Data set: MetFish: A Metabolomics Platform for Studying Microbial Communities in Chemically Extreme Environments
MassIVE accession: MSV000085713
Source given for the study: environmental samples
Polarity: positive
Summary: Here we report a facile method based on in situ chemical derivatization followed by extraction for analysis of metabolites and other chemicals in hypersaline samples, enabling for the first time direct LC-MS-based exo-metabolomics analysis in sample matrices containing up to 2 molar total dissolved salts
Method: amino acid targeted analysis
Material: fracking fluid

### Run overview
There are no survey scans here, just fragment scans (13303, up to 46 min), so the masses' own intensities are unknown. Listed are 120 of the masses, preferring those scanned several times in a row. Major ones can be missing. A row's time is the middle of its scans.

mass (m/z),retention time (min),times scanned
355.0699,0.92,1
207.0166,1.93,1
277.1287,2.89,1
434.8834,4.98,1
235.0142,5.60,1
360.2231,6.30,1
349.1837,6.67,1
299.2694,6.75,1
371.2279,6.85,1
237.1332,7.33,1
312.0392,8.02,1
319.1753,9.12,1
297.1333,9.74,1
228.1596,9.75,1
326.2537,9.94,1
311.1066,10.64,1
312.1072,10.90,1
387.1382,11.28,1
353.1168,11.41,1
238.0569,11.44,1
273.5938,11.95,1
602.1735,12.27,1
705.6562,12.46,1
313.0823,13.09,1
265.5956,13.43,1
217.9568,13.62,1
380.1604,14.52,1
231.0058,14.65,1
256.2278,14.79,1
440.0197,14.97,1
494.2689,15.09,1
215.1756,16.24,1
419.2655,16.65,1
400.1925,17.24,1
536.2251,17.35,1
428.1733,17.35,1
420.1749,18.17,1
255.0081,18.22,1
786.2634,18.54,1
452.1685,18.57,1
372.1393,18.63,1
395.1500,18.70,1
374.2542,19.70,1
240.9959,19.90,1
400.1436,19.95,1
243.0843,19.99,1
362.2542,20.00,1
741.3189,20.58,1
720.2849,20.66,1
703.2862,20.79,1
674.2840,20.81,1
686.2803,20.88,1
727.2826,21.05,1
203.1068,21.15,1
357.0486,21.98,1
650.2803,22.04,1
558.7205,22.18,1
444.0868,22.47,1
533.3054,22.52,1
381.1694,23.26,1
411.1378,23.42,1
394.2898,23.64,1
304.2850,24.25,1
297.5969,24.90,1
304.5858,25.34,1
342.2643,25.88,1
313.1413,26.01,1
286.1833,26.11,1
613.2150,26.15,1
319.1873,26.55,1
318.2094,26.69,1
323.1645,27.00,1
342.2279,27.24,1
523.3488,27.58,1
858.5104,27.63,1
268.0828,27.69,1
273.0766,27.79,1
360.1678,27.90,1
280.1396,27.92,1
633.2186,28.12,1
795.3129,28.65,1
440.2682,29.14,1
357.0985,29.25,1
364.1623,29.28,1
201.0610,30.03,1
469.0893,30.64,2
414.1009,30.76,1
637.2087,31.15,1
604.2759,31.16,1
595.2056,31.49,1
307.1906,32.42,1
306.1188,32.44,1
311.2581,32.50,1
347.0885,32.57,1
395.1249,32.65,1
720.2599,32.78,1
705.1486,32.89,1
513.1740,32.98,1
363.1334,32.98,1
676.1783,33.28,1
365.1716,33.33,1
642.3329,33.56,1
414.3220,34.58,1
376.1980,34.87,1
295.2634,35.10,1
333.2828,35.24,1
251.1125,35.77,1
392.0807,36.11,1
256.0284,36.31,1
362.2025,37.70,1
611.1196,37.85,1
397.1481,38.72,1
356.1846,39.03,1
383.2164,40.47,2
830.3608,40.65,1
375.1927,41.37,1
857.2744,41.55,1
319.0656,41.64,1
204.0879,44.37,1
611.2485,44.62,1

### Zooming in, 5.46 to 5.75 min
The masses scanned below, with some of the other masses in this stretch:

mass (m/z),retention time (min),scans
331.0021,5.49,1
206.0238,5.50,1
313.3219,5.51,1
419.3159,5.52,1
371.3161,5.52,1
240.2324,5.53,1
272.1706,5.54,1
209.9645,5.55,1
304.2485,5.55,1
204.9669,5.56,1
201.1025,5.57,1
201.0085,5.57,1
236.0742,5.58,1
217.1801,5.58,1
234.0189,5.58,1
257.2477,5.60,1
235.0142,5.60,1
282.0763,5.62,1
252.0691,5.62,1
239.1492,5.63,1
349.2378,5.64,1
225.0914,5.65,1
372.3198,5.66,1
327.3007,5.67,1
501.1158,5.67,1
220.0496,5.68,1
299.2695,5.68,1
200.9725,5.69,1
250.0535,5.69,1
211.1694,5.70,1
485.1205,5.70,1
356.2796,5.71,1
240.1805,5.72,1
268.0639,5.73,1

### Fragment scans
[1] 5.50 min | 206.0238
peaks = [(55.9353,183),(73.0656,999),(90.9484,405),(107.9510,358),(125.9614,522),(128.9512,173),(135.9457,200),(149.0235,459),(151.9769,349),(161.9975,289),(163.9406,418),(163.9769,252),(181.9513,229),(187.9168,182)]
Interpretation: Likely inorganic or metal-containing ion.

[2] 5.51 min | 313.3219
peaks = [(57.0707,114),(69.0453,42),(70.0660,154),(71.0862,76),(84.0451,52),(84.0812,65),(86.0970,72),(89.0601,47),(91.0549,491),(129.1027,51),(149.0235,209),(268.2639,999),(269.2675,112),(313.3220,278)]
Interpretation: [M+H]+ of C19H40N2O; a weak lead is N-[3-(dimethylamino)propyl]tetradecanamide, CCCCCCCCCCCCCC(=O)NCCCN(C)C or something close to it.
Peak formulas, by exact mass:
313.3220: C19H41N2O+ (precursor)
268.2639: C17H34NO+ loss of C2H7N
129.1027: C6H13N2O+
91.0549: C7H7+
86.0970: C5H12N+
84.0812: C5H10N+
84.0451: C4H6NO+
71.0862: C5H11+
70.0660: C4H8N+
69.0453: C3H5N2+
57.0707: C4H9+

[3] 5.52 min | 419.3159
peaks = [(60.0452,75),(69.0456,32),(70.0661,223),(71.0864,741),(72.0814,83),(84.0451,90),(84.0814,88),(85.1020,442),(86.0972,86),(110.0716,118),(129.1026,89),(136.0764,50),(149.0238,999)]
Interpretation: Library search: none. No formula scored well. Fragments with one fitting formula: 110.0716 C5H8N3+, 86.0972 C5H12N+, 85.1020 C6H13+, 84.0814 C5H10N+, 84.0451 C4H6NO+, 72.0814 C4H10N+, 71.0864 C5H11+, 70.0661 C4H8N+, 60.0452 C2H6NO+. Often a marker: 70.0661 (proline immonium); isomers are possible.

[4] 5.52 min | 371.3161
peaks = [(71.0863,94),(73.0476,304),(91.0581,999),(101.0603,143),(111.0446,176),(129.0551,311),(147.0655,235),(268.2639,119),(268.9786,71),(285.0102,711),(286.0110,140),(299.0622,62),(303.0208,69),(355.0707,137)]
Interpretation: Composition C22H43O4+; not identified further. Much of the strong signal is not assigned to this ion.

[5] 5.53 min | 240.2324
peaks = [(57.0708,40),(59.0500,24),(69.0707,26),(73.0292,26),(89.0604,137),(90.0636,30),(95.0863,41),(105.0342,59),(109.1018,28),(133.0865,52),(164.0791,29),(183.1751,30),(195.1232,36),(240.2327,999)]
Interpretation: Tentative composition C15H30NO+. The call may need more than this one scan.

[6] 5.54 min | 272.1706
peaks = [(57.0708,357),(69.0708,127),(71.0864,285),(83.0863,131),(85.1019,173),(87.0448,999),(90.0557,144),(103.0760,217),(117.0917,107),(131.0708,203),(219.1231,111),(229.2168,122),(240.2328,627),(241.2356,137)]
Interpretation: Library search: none. No formula scored well. Fragments with one fitting formula: 90.0557 C3H8NO2+, 87.0448 C4H7O2+, 85.1019 C6H13+, 83.0863 C6H11+, 71.0864 C5H11+, 69.0708 C5H9+, 57.0708 C4H9+.

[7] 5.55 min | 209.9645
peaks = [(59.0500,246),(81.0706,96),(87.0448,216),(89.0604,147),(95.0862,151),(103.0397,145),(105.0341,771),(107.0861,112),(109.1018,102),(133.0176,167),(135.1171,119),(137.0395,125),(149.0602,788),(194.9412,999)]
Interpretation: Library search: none. No formula scored well.

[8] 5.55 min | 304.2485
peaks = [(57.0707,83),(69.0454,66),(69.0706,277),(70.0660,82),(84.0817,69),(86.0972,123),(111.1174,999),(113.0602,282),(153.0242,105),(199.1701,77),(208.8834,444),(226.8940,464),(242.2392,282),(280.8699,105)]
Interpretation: Likely formula C16H30O4 ([M+NH4]+, ion C16H34NO4+).
Peak formulas, by exact mass:
199.1701: C12H23O2+
113.0602: C6H9O2+
111.1174: C8H15+
69.0706: C5H9+
57.0707: C4H9+

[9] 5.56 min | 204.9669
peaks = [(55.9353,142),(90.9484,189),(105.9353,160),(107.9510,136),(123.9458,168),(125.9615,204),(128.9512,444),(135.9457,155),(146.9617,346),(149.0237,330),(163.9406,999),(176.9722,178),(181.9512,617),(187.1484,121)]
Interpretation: Likely inorganic or metal-containing ion.

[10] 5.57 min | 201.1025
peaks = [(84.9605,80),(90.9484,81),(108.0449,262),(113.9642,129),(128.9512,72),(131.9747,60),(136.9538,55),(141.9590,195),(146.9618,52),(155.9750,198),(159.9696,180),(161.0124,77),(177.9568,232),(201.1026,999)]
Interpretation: [M+H]+ of C12H12N2O, probably 4,4`-Oxydianiline, Nc1ccc(Oc2ccc(N)cc2)cc1.

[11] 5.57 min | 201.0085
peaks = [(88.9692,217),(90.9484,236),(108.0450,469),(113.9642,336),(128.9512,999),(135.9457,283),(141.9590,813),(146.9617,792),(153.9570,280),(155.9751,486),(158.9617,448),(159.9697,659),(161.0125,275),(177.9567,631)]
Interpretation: Likely inorganic or metal-containing ion.

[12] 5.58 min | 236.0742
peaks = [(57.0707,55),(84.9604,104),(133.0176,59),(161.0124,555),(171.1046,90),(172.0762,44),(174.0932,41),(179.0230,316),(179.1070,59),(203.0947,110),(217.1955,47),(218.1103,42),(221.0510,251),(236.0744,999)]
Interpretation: Composition C12H14NO2S+; not identified further. This scan alone may not settle the call.

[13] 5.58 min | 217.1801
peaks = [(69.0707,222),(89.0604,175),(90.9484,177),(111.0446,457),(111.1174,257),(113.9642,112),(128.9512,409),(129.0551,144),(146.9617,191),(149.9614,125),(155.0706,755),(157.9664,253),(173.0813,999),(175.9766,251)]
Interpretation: Likely formula C12H24O3 ([M+H]+, ion C12H25O3+). Much of the strong signal is not assigned to this ion.

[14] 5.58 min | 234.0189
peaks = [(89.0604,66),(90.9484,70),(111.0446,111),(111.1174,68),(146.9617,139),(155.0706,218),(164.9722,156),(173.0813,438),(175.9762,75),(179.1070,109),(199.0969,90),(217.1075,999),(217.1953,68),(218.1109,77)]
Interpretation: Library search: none. No formula scored well.

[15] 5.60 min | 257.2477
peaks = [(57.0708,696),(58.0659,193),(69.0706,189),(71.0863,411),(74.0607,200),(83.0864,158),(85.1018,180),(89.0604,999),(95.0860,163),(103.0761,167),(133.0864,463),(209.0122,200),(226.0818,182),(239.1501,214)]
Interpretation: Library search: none. No formula scored well. Fragments with one fitting formula: 103.0761 C5H11O2+, 89.0604 C4H9O2+, 85.1018 C6H13+, 83.0864 C6H11+, 71.0863 C5H11+, 69.0706 C5H9+, 57.0708 C4H9+. Often a marker: 89.0604 (polyethylene glycol unit); isomers are possible.

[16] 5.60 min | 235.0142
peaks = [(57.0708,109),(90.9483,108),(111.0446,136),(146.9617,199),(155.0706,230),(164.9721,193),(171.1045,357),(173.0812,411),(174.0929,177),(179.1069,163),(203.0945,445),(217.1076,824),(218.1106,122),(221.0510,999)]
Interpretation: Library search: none. No formula scored well.

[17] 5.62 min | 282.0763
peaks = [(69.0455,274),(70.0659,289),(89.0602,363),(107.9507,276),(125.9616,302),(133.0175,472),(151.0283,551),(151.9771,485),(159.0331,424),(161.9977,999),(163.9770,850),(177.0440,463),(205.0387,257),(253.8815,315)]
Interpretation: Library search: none. No formula scored well. Fragments with one fitting formula: 89.0602 C4H9O2+, 70.0659 C4H8N+, 69.0455 C3H5N2+. Often a marker: 89.0602 (polyethylene glycol unit), 70.0659 (proline immonium); isomers are possible.

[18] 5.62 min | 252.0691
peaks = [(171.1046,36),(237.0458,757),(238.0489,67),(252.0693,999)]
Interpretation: Likely formula C12H13NO3S ([M+H]+, ion C12H14NO3S+). Likely class: Naphthalenes.
Candidates for C12H13NO3S [M+H]+, with the chance of each:
0.32 Dansyl acid, CN(C)c1cccc2c(S(=O)(=O)O)cccc12
0.03 5-(dimethylamino)-2-naphthalenesulfonic acid, CN(C)c1cccc2cc(S(=O)(=O)O)ccc12
0.65 not listed
Peak formulas, by exact mass:
252.0693: C12H14NO3S+ (precursor)
237.0458: C11H11NO3S+•

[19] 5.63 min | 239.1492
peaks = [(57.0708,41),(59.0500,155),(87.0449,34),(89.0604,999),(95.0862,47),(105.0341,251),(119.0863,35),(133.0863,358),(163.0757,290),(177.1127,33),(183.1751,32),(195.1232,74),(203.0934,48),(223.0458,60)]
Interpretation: Tentatively pentaethylene glycol, OCCOCCOCCOCCOCCO (C10H22O6, [M+H]+). Likely class: Organooxygen compounds.
Candidates for C10H22O6 [M+H]+, with the chance of each:
0.64 pentaethylene glycol, OCCOCCOCCOCCOCCO
0.36 not listed
Peak formulas, by exact mass:
195.1232: C8H19O5+ loss of C2H4O
133.0863: C6H13O3+
105.0341: C7H5O+
95.0862: C7H11+
89.0604: C4H9O2+
59.0500: C3H7O+
57.0708: C4H9+

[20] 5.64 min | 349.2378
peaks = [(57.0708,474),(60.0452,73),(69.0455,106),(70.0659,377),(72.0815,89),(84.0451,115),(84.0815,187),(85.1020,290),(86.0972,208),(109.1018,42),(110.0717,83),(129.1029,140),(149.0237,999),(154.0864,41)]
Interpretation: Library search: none. No formula scored well. Fragments with one fitting formula: 129.1029 C6H13N2O+, 110.0717 C5H8N3+, 86.0972 C5H12N+, 85.1020 C6H13+, 84.0815 C5H10N+, 84.0451 C4H6NO+, 72.0815 C4H10N+, 70.0659 C4H8N+, 69.0455 C3H5N2+, 60.0452 C2H6NO+, 57.0708 C4H9+. Often a marker: 86.0972 (leucine or isoleucine immonium), 84.0815 (lysine or pipecolate immonium), 70.0659 (proline immonium); isomers are possible.

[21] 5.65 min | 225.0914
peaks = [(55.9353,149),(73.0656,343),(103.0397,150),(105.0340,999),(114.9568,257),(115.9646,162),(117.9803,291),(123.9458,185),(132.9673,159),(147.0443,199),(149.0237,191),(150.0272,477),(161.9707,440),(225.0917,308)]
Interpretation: Likely formula C15H12O2 ([M+H]+, ion C15H13O2+). Much of the strong signal is not assigned to this ion.

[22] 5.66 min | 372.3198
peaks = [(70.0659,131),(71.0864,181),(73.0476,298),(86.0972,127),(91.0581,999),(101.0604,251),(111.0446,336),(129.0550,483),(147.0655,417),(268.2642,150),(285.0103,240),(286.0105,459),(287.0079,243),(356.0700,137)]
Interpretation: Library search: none. No formula scored well. Fragments with one fitting formula: 129.0550 C6H9O3+, 111.0446 C6H7O2+, 101.0604 C5H9O2+, 86.0972 C5H12N+, 71.0864 C5H11+, 70.0659 C4H8N+.

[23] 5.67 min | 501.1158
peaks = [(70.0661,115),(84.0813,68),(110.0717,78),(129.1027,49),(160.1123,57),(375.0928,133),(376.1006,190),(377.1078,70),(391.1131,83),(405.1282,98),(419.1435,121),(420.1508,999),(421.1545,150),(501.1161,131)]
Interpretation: Tentative composition C24H25N2O6S2+.
Peak formulas, by exact mass:
501.1161: C24H25N2O6S2+ (precursor)
420.1508: C24H24N2O3S+•
419.1435: C24H23N2O3S+ loss of H2O3S
405.1282: C23H21N2O3S+ loss of CH4O3S
391.1131: C22H19N2O3S+
377.1078: C19H21O6S+
376.1006: C22H18NO3S+
375.0928: C19H19O6S+
160.1123: C11H14N+
129.1027: C6H13N2O+
84.0813: C5H10N+
70.0661: C4H8N+

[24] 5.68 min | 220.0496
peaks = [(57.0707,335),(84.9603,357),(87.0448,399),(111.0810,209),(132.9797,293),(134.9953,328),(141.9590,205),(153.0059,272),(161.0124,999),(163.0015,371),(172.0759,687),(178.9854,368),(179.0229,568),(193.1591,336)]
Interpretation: Reads as calcium adduct ion (CaC7H13N2O2Na+).

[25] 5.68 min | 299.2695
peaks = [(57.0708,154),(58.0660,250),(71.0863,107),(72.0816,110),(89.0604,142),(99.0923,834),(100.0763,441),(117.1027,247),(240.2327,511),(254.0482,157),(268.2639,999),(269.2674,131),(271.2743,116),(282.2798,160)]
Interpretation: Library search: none. Tentative formulas, best first: C17H35N2O2+, score 0.50. Top candidate: [M+H]+ of C17H34N2O2. If C17H35N2O2+: assigned ions: 240.2327 C15H30NO+, 117.1027 C5H13N2O+, 100.0763 C5H10NO+, 99.0923 C5H11N2+, 72.0816 C4H10N+, 71.0863 C5H11+, 58.0660 C3H8N+, 57.0708 C4H9+.

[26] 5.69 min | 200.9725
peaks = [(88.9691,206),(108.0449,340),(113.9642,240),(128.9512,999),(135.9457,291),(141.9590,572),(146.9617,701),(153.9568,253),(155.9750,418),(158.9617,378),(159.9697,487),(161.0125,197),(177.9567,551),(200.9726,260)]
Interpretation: Reads as iron adduct ion (FeC5H7NO4+).

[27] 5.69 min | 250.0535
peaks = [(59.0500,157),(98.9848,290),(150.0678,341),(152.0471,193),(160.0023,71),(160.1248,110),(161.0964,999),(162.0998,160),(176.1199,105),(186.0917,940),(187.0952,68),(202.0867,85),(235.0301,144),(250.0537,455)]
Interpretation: Composition C12H12NO3S+; not identified further. This ion alone may not settle the call.
Peak formulas, by exact mass:
250.0537: C12H12NO3S+ (precursor)
235.0301: C11H9NO3S+•
202.0867: C12H12NO2+ loss of OS
186.0917: C12H12NO+ loss of O2S
152.0471: C8H8O3+•
150.0678: C9H10O2+•
59.0500: C3H7O+

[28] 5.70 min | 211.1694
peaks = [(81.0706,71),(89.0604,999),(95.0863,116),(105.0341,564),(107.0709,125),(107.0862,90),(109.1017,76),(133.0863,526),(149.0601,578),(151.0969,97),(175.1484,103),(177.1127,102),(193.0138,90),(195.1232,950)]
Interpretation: Likely formula C13H22O2 ([M+H]+, ion C13H23O2+). Much of the strong signal is not assigned to this ion.

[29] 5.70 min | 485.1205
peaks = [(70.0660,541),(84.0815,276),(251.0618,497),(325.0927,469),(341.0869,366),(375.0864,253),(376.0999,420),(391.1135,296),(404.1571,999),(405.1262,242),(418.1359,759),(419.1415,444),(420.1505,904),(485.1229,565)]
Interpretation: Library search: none. No formula scored well. Fragments with one fitting formula: 84.0815 C5H10N+, 70.0660 C4H8N+. Often a marker: 84.0815 (lysine or pipecolate immonium), 70.0660 (proline immonium); isomers are possible.

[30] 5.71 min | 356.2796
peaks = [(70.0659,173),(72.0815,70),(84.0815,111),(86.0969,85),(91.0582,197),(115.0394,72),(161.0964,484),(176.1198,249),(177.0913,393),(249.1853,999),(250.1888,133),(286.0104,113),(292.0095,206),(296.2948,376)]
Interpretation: Tentative composition C20H38NO4+.

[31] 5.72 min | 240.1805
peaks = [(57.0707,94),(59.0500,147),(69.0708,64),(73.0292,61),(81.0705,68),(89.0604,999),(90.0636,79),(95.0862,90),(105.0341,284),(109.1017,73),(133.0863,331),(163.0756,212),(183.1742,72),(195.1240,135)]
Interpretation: Likely formula C10H22O5 ([M+NH4]+, ion C10H26NO5+).
Candidates for C10H22O5 [M+NH4]+, with the chance of each:
0.16 3,6,9,12-Tetraoxatetradecan-1-ol, CCOCCOCCOCCOCCO
0.84 not listed
Peak formulas, by exact mass:
195.1240: C8H19O5+ loss of C2H7N
109.1017: C8H13+
95.0862: C7H11+
89.0604: C4H9O2+
81.0705: C6H9+
73.0292: C3H5O2+
69.0708: C5H9+
59.0500: C3H7O+
57.0707: C4H9+

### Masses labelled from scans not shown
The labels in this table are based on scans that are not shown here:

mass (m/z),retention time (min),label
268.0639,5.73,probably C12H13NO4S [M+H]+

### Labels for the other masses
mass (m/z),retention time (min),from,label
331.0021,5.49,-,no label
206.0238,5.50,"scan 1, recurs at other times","probably an inorganic or metal-containing ion (perhaps background, or a peak's tail)"
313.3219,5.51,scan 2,"tentatively N-[3-(dimethylamino)propyl]tetradecanamide or an isomer, C19H40N2O [M+H]+, usually a lab contaminant"
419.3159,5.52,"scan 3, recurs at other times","no label (perhaps background, or a peak's tail)"
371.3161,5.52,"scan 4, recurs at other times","probably C22H43O4+ (the spectrum may be mixed) (perhaps background, or a peak's tail)"
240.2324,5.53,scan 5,tentatively C15H30NO+
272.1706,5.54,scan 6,no label
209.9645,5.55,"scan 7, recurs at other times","no label (perhaps background, or a peak's tail)"
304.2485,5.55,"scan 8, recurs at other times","probably C16H30O4 [M+NH4]+ (perhaps background, or a peak's tail)"
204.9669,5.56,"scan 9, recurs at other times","probably an inorganic or metal-containing ion (perhaps background, or a peak's tail)"
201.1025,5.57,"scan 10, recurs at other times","likely 4,4`-Oxydianiline, C12H12N2O [M+H]+, usually a lab contaminant (perhaps background, or a peak's tail)"
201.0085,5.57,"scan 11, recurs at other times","probably an inorganic or metal-containing ion (perhaps background, or a peak's tail)"
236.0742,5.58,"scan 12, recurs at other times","probably C12H14NO2S+ (perhaps background, or a peak's tail)"
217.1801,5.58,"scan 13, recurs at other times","probably C12H24O3 [M+H]+ (the spectrum may be mixed) (perhaps background, or a peak's tail)"
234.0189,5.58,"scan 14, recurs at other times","no label (perhaps background, or a peak's tail)"
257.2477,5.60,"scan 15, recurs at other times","no label (perhaps background, or a peak's tail)"
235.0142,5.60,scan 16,no label
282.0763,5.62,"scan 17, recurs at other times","no label (perhaps background, or a peak's tail)"
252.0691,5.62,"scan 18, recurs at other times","probably C12H13NO3S [M+H]+ (perhaps background, or a peak's tail)"
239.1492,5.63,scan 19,"tentatively pentaethylene glycol, C10H22O6 [M+H]+, usually a lab contaminant"
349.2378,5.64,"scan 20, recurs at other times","no label (perhaps background, or a peak's tail)"
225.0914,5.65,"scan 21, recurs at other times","probably C15H12O2 [M+H]+ (the spectrum may be mixed) (perhaps background, or a peak's tail)"
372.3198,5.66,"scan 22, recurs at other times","no label (perhaps background, or a peak's tail)"
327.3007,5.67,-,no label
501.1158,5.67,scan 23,tentatively C24H25N2O6S2+
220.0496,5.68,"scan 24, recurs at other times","probably a calcium adduct ion (perhaps background, or a peak's tail)"
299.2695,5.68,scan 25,no label
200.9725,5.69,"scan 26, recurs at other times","probably an iron adduct ion (perhaps background, or a peak's tail)"
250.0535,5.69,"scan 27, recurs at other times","probably C12H12NO3S+ (perhaps background, or a peak's tail)"
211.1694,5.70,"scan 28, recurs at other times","probably C13H22O2 [M+H]+ (the spectrum may be mixed) (perhaps background, or a peak's tail)"
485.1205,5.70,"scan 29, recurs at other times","no label (perhaps background, or a peak's tail)"
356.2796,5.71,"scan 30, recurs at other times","tentatively C20H38NO4+ (perhaps background, or a peak's tail)"
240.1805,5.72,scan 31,probably C10H22O5 [M+NH4]+